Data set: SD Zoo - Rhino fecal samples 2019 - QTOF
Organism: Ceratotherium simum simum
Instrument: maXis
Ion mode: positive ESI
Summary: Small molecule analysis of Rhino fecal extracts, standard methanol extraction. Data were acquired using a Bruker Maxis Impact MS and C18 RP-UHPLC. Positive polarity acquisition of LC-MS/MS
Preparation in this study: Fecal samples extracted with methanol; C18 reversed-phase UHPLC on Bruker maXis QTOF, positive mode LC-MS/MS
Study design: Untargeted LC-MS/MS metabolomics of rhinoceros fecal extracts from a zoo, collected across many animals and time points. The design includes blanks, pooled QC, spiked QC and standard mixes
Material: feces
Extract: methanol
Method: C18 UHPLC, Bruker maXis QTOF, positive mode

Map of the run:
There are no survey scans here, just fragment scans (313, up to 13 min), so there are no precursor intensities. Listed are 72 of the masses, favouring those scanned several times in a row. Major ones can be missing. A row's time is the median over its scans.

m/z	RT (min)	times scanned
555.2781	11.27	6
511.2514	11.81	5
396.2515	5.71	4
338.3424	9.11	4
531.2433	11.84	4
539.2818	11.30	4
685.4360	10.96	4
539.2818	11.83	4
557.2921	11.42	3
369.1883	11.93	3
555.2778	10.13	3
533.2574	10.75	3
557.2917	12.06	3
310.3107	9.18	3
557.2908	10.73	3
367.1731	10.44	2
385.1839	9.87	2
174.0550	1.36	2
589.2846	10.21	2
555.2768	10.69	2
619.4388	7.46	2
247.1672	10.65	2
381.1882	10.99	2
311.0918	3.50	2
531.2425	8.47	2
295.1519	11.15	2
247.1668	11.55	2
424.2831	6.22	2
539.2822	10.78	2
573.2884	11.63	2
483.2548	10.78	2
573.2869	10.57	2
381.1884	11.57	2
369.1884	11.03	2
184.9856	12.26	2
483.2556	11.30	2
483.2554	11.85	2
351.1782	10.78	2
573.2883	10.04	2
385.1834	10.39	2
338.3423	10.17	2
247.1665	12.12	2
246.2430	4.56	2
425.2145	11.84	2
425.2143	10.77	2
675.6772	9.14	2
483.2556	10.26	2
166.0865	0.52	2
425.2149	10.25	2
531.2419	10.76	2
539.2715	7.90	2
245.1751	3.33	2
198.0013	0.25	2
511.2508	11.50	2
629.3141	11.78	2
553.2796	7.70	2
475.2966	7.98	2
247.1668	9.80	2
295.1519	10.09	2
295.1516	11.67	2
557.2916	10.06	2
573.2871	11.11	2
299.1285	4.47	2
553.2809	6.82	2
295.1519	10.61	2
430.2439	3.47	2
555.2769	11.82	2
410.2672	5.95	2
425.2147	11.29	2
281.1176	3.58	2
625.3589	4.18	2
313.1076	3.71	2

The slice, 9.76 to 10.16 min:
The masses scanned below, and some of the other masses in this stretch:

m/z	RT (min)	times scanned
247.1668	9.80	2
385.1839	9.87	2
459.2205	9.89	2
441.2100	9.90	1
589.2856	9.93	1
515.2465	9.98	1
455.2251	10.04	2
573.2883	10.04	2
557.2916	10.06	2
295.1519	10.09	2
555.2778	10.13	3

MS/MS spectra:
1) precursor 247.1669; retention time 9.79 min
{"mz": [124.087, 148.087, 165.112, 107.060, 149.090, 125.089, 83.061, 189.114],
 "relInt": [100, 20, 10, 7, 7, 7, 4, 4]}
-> Ion formula probably C12H19N6+.
Fragment ions:
m/z 83.061 C4H7N2+
m/z 107.060 C6H7N2+
m/z 124.087 C6H10N3+
m/z 148.087 C8H10N3+ loss of C4H9N3

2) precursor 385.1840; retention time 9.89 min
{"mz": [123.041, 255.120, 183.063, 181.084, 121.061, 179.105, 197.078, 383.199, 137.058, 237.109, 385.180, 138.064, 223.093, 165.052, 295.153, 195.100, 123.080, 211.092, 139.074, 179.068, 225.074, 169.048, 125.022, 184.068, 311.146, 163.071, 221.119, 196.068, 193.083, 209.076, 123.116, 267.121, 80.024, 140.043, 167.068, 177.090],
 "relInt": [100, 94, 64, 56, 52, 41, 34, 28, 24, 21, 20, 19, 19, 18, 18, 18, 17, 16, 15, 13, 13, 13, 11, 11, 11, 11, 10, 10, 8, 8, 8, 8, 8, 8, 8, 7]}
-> Ion formula probably C17H30NaO8+.
Fragment ions:
m/z 123.080 C8H11O+
m/z 123.116 C9H15+
m/z 125.022 C4H6NaO3+
m/z 139.074 C6H12NaO2+
m/z 167.068 C7H12NaO3+
m/z 169.048 C8H9O4+
m/z 211.092 C9H16NaO4+
m/z 225.074 C9H14NaO5+
m/z 385.180 C17H30NaO8+ (precursor)

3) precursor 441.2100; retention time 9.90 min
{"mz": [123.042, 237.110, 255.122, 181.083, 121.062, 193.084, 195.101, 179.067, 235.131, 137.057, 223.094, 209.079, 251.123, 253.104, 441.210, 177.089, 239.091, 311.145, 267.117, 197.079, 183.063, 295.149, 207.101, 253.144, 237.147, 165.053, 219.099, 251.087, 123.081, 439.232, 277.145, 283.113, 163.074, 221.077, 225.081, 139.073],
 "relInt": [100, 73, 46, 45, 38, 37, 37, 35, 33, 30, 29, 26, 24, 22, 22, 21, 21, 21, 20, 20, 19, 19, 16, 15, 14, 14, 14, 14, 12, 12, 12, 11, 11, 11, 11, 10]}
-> C20H34NaO9+; most likely C20H34O9 as [M+Na]+. No structure assigned. This scan alone may not settle the call.
Fragment ions:
m/z 123.081 C8H11O+
m/z 139.073 C6H12NaO2+
m/z 207.101 C12H15O3+
m/z 219.099 C11H16NaO3+
m/z 221.077 C10H14NaO4+
m/z 239.091 C12H15O5+
m/z 251.087 C11H16NaO5+
m/z 251.123 C12H20NaO4+
m/z 253.104 C11H18NaO5+
m/z 283.113 C12H20NaO6+
m/z 311.145 C14H24NaO6+
m/z 441.210 C20H34NaO9+ (precursor)

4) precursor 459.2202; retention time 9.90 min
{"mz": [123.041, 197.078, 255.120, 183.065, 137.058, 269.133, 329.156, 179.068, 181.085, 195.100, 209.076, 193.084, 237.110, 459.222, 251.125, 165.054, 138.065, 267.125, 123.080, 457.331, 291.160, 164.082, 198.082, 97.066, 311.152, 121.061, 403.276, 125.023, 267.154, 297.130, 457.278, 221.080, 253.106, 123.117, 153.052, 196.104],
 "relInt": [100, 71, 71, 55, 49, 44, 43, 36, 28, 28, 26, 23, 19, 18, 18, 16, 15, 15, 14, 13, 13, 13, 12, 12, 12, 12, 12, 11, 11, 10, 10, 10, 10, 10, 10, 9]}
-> Ion formula probably C20H36NaO10+. Another ion of the same compound would help confirm this.
Fragment ions:
m/z 123.080 C8H11O+
m/z 123.117 C9H15+
m/z 125.023 C6H5O3+
m/z 153.052 C6H10NaO3+
m/z 251.125 C12H20NaO4+
m/z 253.106 C11H18NaO5+
m/z 267.154 C13H24NaO4+
m/z 291.160 C17H23O4+
m/z 297.130 C13H22NaO6+
m/z 329.156 C14H26NaO7+
m/z 459.222 C20H36NaO10+ (precursor)

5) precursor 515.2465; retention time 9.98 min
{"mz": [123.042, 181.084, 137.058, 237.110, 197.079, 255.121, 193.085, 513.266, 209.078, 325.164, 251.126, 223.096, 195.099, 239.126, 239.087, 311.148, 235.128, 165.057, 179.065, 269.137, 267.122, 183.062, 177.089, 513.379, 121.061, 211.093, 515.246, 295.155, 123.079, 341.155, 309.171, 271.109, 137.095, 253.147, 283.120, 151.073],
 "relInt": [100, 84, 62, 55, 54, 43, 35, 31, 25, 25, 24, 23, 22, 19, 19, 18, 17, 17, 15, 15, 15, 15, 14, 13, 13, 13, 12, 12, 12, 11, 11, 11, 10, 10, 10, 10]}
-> Ion formula probably C23H40NaO11+. This scan alone may not settle the call.
Fragment ions:
m/z 137.095 C9H13O+
m/z 151.073 C7H12NaO2+
m/z 211.093 C9H16NaO4+
m/z 309.171 C17H25O5+
m/z 341.155 C15H26NaO7+
m/z 515.246 C23H40NaO11+ (precursor)

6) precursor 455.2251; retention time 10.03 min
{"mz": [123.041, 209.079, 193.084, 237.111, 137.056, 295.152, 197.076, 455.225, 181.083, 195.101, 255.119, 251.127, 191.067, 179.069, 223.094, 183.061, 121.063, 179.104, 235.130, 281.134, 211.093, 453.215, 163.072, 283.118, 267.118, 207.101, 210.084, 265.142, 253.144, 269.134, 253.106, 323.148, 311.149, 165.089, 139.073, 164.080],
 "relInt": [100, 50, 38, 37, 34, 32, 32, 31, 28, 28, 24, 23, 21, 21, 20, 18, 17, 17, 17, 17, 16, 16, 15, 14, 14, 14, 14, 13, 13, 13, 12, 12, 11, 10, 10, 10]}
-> C21H36NaO9+; most likely C21H36O9 as [M+Na]+. No structure assigned.
Fragment ions:
m/z 139.073 C6H12NaO2+
m/z 165.089 C8H14NaO2+
m/z 179.104 C9H16NaO2+
m/z 191.067 C9H12NaO3+
m/z 207.101 C12H15O3+
m/z 211.093 C9H16NaO4+
m/z 269.134 C12H22NaO5+
m/z 281.134 C13H22NaO5+
m/z 283.118 C14H19O6+
m/z 311.149 C16H23O6+
m/z 323.148 C15H24NaO6+
m/z 455.225 C21H36NaO9+ (precursor)

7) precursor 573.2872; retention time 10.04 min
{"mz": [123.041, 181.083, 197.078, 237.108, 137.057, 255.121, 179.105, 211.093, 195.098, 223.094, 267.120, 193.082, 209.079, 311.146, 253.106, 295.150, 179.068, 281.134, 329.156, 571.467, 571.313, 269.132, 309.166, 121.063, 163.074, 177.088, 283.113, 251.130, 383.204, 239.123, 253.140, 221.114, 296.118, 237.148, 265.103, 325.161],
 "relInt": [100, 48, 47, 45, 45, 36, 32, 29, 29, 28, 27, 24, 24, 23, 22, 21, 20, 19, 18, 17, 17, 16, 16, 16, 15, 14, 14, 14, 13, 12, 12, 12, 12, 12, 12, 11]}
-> Ranked ion formulas (unconfirmed): C26H46NaO12+ 0.12.

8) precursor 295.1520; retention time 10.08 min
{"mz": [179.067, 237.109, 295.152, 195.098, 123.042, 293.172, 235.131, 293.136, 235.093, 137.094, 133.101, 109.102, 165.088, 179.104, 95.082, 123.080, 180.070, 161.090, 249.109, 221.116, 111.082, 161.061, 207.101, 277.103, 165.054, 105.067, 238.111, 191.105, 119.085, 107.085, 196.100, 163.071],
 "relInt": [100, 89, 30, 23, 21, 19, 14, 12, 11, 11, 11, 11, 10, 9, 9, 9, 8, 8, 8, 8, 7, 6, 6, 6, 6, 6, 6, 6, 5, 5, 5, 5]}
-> Ion formula probably C14H24NaO5+.
Ranked candidates for C14H24O5 [M+Na]+:
1,2-bis[(4S)-2,2-dimethyl-1,3-dioxolan-4-yl]but-3-en-2-ol, C=CC(O)(CC1COC(C)(C)O1)C1COC(C)(C)O1: 0.16
something else: 0.84
Fragment ions:
m/z 107.085 C8H11+
m/z 109.102 C8H13+
m/z 119.085 C9H11+
m/z 123.080 C8H11O+
m/z 133.101 C10H13+
m/z 137.094 C7H14NaO+
m/z 161.061 C10H9O2+
m/z 165.088 C8H14NaO2+
m/z 179.104 C9H16NaO2+
m/z 191.105 C10H16NaO2+
m/z 207.101 C12H15O3+
m/z 235.093 C11H16NaO4+ loss of C3H8O
m/z 249.109 C12H18NaO4+ loss of C2H6O

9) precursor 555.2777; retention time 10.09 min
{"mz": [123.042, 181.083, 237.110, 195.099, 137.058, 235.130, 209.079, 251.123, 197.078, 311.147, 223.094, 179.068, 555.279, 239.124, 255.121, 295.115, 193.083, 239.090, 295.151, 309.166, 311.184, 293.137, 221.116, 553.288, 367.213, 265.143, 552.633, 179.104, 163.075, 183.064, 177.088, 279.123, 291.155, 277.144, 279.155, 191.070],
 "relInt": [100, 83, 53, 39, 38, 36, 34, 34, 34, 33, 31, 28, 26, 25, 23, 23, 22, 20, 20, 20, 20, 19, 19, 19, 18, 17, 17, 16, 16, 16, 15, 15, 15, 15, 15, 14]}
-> Ranked ion formulas (unconfirmed): C26H44NaO11+ 0.09.

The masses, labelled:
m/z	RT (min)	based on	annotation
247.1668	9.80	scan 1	tentatively C12H19N6+
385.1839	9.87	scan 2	tentatively C17H30NaO8+
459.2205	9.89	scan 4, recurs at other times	tentatively C20H36NaO10+ (perhaps background, or a peak's tail)
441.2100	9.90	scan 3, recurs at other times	probably C20H34O9 [M+Na]+ (perhaps background, or a peak's tail)
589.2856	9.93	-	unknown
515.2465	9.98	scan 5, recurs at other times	tentatively C23H40NaO11+ (perhaps background, or a peak's tail)
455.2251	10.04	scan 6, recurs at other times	probably C21H36O9 [M+Na]+ (perhaps background, or a peak's tail)
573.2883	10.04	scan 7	unknown
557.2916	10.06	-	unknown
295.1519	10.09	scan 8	tentatively C14H24NaO5+
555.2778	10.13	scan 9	unknown